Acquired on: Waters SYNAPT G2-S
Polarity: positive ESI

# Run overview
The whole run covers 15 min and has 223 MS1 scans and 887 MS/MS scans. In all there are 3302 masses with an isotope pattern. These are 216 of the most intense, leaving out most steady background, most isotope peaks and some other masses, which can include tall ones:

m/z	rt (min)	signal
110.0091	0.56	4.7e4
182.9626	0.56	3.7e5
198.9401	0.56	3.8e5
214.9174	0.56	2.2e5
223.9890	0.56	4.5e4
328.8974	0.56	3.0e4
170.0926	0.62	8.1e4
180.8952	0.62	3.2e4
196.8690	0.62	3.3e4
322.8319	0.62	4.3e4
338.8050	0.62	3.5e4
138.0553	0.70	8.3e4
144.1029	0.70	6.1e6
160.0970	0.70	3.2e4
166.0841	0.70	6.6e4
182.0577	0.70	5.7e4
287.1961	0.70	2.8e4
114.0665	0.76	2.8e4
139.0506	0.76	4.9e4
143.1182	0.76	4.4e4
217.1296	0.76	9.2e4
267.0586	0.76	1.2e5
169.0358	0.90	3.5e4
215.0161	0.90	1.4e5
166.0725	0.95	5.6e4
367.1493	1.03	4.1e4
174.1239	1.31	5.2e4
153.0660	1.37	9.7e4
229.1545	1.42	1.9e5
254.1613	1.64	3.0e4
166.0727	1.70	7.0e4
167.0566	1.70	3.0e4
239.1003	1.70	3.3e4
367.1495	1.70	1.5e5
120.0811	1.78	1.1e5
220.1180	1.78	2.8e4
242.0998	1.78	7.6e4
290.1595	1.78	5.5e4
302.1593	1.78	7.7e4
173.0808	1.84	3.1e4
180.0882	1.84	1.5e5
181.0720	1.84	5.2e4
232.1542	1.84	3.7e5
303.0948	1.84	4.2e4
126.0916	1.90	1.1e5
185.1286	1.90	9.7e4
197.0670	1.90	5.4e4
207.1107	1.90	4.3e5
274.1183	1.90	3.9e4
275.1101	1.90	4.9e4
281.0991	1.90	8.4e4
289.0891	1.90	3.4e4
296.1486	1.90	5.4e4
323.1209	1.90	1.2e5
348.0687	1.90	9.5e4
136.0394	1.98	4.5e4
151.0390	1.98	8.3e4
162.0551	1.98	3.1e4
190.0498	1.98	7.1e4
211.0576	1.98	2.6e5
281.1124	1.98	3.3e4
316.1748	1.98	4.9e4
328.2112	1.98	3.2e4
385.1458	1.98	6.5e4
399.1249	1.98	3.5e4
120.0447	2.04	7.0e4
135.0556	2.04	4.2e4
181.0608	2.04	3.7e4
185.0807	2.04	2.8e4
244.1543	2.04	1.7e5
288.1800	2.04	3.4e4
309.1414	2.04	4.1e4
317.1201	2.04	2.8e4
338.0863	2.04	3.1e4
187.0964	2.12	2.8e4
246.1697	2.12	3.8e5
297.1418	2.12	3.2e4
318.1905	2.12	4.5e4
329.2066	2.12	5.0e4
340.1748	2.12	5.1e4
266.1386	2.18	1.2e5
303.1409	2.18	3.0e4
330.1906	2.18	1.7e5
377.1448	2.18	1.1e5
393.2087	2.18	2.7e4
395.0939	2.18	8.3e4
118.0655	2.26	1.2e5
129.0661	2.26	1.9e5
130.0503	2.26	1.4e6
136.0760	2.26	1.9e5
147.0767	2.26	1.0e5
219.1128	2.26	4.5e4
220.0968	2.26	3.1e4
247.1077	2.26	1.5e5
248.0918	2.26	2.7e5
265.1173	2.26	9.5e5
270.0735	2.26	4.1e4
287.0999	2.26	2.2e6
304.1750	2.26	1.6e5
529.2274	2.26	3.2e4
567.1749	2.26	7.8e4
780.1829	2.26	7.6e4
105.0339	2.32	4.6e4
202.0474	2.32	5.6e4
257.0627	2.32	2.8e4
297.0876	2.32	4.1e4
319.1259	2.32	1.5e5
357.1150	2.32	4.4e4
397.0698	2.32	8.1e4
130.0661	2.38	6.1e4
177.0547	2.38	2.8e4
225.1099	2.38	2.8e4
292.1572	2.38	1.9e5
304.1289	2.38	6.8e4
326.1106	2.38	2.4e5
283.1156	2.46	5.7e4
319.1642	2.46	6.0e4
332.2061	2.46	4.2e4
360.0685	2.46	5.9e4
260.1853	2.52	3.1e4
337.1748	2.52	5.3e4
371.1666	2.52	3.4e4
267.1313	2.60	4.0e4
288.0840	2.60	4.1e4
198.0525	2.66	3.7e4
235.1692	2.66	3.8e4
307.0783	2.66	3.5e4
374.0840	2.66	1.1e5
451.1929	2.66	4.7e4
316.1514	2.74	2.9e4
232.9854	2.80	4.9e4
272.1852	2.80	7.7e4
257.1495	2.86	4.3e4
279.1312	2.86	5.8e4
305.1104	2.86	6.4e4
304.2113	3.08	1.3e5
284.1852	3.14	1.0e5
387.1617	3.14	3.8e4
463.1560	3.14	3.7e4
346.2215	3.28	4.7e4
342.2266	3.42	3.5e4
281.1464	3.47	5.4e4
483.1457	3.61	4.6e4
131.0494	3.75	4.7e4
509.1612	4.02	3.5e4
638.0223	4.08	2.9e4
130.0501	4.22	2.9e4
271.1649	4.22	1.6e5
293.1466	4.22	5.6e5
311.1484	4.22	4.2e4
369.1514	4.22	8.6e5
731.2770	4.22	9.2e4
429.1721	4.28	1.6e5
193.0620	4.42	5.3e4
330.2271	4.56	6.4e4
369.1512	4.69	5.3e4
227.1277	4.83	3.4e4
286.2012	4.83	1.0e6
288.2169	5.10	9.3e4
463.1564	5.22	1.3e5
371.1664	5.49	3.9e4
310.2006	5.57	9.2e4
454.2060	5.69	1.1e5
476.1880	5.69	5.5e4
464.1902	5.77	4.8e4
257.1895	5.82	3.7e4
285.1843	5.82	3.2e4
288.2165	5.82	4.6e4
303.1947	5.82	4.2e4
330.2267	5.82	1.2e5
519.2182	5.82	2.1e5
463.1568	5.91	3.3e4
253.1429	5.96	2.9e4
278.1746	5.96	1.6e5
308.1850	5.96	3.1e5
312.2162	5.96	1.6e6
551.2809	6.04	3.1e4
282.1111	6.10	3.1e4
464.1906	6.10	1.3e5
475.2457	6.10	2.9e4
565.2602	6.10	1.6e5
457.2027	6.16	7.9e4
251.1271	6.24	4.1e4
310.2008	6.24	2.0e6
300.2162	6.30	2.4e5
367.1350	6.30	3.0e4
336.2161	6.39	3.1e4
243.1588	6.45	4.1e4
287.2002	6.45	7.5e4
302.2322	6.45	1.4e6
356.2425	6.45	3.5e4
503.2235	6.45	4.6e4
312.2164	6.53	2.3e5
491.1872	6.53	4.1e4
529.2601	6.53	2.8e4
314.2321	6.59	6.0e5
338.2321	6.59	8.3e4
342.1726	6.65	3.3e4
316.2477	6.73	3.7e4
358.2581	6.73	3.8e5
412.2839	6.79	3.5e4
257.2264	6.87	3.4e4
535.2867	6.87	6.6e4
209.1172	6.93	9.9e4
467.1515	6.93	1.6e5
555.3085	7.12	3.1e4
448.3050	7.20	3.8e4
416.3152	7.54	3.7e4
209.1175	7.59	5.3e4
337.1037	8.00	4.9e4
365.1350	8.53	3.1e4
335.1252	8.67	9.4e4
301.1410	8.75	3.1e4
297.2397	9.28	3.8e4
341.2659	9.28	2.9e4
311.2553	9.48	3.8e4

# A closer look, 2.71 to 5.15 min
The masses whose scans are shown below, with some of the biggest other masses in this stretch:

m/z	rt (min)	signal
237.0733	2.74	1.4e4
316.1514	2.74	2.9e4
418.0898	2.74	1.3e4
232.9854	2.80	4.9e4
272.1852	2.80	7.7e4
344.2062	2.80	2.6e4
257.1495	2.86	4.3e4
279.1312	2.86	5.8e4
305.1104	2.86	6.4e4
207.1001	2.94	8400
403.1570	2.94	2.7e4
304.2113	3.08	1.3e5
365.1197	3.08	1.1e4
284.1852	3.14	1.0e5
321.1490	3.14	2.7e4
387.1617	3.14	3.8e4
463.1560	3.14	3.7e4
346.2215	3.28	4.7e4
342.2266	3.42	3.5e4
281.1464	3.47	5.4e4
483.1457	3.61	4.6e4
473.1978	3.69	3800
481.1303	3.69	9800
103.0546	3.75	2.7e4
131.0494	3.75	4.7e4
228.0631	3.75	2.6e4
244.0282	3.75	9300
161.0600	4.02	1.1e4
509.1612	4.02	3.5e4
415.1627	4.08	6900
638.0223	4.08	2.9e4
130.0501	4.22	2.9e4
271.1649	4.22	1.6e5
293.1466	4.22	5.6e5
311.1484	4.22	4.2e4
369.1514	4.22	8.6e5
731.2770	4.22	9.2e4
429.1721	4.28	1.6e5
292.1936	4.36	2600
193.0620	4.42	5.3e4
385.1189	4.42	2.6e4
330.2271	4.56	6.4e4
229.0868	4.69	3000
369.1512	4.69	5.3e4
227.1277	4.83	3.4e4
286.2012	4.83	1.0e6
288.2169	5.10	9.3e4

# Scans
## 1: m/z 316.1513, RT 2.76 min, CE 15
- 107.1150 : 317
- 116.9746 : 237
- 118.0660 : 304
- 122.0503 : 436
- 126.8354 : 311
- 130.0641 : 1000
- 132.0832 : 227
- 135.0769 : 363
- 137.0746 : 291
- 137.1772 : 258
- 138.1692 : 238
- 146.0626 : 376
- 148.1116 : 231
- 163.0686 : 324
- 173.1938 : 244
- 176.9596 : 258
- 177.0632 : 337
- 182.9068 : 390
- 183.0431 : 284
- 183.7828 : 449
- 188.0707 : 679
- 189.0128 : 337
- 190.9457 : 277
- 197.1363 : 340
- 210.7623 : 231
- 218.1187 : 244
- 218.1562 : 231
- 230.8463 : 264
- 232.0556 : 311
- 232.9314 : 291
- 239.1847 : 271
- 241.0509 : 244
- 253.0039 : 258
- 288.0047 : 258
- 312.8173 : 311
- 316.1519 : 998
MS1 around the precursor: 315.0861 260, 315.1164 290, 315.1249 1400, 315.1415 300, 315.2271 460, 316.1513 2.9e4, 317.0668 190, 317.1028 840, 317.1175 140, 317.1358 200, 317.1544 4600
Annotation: Tentative composition C16H23NNaO4+. This ion alone may not settle the call. Some main peaks are unassigned, so the spectrum may be mixed.

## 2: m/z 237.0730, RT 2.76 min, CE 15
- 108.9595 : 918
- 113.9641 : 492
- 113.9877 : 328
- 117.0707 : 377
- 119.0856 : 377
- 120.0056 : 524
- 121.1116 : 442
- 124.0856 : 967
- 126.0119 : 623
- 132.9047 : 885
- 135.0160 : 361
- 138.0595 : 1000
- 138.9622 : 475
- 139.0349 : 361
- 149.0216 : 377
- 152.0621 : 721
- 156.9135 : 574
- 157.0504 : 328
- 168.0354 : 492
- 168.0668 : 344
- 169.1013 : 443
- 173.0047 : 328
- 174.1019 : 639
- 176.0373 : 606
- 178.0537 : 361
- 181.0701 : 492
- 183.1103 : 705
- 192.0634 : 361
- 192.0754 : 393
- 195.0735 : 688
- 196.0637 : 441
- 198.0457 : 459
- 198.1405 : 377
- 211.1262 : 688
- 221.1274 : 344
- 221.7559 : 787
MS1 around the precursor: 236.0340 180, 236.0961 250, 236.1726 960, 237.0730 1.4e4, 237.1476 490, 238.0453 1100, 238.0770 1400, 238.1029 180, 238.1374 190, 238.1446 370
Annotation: Not annotated.

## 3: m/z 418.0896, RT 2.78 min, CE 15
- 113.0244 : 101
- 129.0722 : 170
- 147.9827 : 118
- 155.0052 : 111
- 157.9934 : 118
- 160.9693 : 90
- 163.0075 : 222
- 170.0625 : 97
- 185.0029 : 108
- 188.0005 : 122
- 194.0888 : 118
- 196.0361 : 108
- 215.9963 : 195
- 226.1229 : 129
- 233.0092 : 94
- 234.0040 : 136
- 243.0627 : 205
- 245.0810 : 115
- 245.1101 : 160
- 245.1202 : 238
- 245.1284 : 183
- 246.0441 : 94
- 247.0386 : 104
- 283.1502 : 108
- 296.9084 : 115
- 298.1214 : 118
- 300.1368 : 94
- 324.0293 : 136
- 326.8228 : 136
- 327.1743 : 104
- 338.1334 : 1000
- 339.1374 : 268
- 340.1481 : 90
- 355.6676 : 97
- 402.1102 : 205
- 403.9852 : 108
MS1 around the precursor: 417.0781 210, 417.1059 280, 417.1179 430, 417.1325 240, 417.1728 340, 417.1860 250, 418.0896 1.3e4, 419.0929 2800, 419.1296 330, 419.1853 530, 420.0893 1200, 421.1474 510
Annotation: Neutral losses: SO3 to 338.1334. Fragments with one fitting formula: 113.0244 C5H5O3+.

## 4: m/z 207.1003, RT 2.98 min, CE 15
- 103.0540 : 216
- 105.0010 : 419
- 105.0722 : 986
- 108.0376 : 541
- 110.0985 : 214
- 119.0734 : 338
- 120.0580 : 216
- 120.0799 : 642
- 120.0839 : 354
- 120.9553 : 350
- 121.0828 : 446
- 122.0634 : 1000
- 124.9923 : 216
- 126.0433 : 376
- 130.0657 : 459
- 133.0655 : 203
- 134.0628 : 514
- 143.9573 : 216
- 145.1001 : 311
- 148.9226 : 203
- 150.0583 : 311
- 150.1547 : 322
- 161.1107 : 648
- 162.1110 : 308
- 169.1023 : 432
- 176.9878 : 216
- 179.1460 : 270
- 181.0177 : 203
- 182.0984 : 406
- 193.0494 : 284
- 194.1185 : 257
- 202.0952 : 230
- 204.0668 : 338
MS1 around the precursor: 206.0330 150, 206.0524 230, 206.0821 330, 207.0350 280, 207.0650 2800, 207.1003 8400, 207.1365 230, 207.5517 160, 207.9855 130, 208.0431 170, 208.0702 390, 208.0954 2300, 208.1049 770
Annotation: Fragments with one fitting formula: 130.0657 C9H8N+.

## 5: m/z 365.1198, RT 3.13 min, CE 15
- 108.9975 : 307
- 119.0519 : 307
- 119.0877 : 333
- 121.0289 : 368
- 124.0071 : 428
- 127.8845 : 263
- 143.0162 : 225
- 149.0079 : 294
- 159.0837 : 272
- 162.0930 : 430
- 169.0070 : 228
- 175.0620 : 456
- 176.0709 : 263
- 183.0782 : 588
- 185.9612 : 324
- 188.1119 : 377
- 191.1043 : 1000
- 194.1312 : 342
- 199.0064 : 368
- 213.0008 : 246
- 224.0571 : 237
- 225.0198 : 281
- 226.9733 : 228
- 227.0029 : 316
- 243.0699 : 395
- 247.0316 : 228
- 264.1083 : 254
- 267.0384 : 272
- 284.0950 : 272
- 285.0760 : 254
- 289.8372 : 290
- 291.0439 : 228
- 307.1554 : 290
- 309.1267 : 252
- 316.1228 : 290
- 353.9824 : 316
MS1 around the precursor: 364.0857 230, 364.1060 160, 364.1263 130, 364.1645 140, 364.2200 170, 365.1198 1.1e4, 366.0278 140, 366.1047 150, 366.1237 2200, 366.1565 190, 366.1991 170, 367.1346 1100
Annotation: Unknown.

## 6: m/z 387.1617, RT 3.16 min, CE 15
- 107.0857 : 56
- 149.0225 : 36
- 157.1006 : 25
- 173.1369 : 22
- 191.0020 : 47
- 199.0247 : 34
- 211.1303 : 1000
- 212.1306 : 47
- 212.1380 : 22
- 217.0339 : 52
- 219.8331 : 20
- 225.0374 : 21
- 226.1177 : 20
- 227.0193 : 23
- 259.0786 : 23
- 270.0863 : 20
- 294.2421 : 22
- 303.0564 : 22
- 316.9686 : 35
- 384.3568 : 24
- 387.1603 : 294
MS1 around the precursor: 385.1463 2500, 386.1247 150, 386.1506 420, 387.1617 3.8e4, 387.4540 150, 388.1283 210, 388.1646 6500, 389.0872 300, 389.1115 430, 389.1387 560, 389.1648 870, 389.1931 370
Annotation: Ion C16H28NaO9+, likely [M+Na]+ of C16H28O9; structure open. (p = 0.91).
Peak assignments:
107.0857 = C8H11+
211.1303 = C10H20NaO3+
387.1603 = C16H28NaO9+ (precursor)

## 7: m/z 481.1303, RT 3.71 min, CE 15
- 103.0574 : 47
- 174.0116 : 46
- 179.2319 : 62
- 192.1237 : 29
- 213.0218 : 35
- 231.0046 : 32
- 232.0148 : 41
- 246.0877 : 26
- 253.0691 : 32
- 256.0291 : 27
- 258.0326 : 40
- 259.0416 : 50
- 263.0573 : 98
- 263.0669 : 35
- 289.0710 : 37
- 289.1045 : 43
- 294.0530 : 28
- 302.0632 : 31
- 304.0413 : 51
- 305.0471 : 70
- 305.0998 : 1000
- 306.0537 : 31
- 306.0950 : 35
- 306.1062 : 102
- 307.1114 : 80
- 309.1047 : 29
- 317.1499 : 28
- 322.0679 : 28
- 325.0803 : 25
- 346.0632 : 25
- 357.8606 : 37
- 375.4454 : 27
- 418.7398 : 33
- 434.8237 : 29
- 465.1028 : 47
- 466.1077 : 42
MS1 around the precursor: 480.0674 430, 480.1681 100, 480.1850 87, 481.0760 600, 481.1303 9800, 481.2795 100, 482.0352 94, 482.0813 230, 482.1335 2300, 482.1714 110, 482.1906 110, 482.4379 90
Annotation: Neutral losses: C6H8O6 to 305.0998. Ranked ion formulas (unconfirmed): C17H25N2O14+ 0.19.

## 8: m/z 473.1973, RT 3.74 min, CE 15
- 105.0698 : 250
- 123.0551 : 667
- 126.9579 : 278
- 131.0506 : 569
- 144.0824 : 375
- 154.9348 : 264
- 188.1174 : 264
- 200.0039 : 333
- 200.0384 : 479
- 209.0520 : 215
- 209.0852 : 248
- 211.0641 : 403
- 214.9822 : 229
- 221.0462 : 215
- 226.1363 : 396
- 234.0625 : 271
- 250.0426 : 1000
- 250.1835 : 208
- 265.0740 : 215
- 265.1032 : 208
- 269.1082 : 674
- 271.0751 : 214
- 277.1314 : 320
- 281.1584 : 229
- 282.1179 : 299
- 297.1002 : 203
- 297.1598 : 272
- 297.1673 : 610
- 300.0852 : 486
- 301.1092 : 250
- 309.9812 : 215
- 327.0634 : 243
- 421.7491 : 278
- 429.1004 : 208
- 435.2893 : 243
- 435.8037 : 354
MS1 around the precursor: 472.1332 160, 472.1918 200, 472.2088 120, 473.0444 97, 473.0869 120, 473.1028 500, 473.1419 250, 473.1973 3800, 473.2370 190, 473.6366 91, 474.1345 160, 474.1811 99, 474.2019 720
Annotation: Neutral losses: C6H8O6 to 297.1673. Fragments with one fitting formula: 105.0698 C8H9+.

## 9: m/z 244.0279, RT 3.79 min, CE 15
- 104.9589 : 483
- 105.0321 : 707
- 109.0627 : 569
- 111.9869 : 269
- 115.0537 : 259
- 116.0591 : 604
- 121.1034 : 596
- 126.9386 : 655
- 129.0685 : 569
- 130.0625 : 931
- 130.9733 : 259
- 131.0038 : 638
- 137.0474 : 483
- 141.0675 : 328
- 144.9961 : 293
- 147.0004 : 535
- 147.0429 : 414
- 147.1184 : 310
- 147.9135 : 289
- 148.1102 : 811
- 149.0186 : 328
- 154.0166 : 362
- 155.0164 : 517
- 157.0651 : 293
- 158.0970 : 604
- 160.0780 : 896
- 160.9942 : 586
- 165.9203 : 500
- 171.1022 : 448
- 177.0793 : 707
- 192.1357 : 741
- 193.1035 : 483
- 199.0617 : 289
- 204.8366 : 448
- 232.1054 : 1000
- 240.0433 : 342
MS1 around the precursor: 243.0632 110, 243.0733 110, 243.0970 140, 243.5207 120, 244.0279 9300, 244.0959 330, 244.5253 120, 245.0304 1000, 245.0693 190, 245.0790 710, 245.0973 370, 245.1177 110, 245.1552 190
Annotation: Neutral losses: C5H8O4 to 111.9869.

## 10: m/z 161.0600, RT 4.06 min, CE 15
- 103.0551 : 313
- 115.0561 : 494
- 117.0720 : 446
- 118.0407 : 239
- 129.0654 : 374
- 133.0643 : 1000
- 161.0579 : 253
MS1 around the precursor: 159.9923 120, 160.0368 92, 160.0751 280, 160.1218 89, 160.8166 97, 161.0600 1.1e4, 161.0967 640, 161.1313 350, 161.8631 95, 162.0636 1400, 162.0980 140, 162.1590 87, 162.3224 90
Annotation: Composition C10H9O2+; not identified further. (p = 0.98).
Peak assignments:
103.0551 = C8H7+ (C2H2O2 lost)
133.0643 = C9H9O+ (CO lost)

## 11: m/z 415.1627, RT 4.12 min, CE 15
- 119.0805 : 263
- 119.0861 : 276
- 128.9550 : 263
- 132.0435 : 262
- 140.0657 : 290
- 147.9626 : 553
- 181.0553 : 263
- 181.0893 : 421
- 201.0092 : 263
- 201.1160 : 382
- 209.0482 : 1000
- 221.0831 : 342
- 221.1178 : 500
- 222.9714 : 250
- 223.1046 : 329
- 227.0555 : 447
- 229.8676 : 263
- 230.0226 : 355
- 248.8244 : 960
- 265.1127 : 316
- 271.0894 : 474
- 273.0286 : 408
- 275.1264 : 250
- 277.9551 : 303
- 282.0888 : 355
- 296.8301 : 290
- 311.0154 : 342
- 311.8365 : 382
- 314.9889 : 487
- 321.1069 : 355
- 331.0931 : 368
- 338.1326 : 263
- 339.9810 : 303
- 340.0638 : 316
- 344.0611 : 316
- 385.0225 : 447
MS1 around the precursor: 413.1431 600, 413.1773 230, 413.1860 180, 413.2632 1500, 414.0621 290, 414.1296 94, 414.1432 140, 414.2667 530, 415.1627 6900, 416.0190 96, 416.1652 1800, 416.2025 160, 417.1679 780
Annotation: Fragments with one fitting formula: 119.0861 C9H11+, 119.0805 C4H11N2O2+.

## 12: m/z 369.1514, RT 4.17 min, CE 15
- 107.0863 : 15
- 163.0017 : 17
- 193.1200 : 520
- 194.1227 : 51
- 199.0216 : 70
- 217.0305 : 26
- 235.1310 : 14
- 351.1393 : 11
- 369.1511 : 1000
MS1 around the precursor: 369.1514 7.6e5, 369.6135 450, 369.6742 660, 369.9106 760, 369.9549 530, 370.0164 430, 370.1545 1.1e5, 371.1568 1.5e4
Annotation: Ion C16H26NaO8+, likely [M+Na]+ of C16H26O8; structure open. (p = 0.94).
Peak assignments:
193.1200 = C10H18NaO2+
199.0216 = C6H8NaO6+
217.0305 = C6H10NaO7+
369.1511 = C16H26NaO8+ (precursor)

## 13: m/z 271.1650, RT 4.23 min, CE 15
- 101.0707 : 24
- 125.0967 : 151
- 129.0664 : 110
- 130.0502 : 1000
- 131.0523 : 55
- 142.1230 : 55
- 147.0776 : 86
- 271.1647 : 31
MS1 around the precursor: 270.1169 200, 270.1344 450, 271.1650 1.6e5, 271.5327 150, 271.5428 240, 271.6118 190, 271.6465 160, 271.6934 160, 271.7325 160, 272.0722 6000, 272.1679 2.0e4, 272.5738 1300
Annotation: Ion C13H23N2O4+, likely [M+H]+ of C13H22N2O4; structure open. (p = 0.94).
Peak assignments:
125.0967 = C8H13O+
129.0664 = C5H9N2O2+
130.0502 = C5H8NO3+
142.1230 = C8H16NO+
147.0776 = C5H11N2O3+
271.1647 = C13H23N2O4+ (precursor)

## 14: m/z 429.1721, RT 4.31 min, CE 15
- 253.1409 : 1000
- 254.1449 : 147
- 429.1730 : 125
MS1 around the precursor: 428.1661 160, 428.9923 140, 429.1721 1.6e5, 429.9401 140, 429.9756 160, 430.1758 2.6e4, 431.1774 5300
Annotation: Composition C18H30NaO10+; not identified further. (p = 0.98).
Peak assignments:
253.1409 = C12H22NaO4+
429.1730 = C18H30NaO10+ (precursor)

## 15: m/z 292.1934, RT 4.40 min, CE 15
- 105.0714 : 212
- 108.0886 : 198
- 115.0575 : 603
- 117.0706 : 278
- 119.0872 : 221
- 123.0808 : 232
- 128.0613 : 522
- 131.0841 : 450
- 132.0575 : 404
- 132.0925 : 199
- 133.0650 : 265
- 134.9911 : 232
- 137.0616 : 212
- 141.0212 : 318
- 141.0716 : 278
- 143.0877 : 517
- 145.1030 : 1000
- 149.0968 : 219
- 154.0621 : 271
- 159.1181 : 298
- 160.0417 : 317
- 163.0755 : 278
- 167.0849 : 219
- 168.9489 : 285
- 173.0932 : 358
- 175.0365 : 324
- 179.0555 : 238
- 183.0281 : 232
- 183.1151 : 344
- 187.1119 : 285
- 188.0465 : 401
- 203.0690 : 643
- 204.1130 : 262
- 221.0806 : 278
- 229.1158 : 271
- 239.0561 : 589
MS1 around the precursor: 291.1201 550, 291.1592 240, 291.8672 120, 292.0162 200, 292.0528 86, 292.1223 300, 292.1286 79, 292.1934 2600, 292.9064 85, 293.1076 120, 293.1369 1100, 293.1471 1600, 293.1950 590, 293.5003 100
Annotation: Fragments with one fitting formula: 159.1181 C12H15+, 117.0706 C9H9+.

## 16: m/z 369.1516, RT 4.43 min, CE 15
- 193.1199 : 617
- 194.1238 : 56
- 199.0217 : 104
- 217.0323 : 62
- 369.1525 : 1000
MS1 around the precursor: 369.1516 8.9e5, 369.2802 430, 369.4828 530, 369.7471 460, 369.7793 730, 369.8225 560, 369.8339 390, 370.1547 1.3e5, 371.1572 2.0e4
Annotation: Ion C16H26NaO8+, likely [M+Na]+ of C16H26O8; structure open. (p = 0.95).
Peak assignments:
193.1199 = C10H18NaO2+
199.0217 = C6H8NaO6+
217.0323 = C6H10NaO7+
369.1525 = C16H26NaO8+ (precursor)

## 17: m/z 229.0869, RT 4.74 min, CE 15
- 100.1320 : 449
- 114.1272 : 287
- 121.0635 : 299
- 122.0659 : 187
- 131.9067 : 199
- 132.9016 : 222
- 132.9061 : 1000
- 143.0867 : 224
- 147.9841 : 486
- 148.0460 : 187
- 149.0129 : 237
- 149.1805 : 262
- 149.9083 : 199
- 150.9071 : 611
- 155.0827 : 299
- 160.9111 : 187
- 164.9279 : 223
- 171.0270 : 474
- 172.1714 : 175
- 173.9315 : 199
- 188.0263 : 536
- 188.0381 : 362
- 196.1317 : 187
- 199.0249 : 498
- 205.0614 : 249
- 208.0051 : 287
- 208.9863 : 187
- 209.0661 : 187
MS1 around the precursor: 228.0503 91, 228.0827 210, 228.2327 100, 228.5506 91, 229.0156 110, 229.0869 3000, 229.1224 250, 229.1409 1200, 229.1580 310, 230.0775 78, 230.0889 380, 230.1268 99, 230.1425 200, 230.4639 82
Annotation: Fragments with one fitting formula: 143.0867 C11H11+. The spectrum may be mixed.

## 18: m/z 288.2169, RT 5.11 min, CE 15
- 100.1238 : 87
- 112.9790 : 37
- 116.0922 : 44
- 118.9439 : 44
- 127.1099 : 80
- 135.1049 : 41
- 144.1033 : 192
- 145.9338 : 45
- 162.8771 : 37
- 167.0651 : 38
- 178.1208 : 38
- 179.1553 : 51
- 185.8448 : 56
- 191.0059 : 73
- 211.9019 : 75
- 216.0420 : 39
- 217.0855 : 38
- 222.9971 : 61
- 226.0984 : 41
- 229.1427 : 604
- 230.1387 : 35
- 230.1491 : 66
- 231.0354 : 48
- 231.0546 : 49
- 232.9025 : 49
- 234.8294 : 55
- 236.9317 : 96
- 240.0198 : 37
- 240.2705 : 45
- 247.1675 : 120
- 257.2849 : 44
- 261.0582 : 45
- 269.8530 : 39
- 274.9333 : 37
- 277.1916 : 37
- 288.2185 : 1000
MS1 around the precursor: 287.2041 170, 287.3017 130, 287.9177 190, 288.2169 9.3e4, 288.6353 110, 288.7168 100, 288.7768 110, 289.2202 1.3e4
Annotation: Tentative composition C15H30NO4+. (p = 0.83).
Peak assignments:
144.1033 = C7H14NO2+
229.1427 = C12H21O4+ (C3H9N lost)
230.1387 = C11H20NO4+ (C4H10 lost)
288.2185 = C15H30NO4+ (precursor)

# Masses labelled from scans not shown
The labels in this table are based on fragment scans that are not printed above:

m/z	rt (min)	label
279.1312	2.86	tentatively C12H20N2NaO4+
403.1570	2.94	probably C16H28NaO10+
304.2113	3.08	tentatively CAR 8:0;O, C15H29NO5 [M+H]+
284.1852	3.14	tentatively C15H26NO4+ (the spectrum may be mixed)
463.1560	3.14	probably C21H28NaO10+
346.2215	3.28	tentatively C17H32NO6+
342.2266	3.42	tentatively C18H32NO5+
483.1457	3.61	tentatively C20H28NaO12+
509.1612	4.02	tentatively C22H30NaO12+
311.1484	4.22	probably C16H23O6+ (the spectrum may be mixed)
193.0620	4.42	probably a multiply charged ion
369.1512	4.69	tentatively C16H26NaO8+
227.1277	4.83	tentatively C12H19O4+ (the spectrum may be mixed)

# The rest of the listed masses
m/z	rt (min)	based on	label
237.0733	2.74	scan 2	unknown
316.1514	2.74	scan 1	tentatively C16H23NNaO4+ (the spectrum may be mixed)
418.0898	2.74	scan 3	unknown
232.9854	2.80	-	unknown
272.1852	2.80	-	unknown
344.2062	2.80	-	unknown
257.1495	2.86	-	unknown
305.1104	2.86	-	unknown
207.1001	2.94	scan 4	unknown
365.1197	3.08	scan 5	unknown
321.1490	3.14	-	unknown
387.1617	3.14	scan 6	probably C16H28O9 [M+Na]+
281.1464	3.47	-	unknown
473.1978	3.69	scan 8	unknown
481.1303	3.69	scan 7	unknown
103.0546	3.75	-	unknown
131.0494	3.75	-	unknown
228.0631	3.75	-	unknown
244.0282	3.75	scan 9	unknown
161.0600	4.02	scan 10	C10H9O2+
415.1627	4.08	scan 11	unknown
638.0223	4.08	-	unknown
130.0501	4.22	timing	probably an in-source fragment of the molecule that gives 271.1649 (C13H22N2O4)
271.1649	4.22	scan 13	probably C13H22N2O4 [M+H]+
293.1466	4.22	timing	probably [M+Na]+ of the molecule that gives 271.1649 (C13H22N2O4)
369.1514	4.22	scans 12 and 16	probably C16H26O8 [M+Na]+
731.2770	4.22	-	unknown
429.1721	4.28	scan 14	C18H30NaO10+
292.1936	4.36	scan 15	unknown
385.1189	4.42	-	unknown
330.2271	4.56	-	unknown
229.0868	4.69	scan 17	unknown
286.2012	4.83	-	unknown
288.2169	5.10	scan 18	tentatively C15H30NO4+

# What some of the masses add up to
- At 4.22 min, 3 masses probably come from one molecule, C13H22N2O4: 271.1649 [M+H]+, 293.1466 [M+Na]+ and 130.0501 fragment.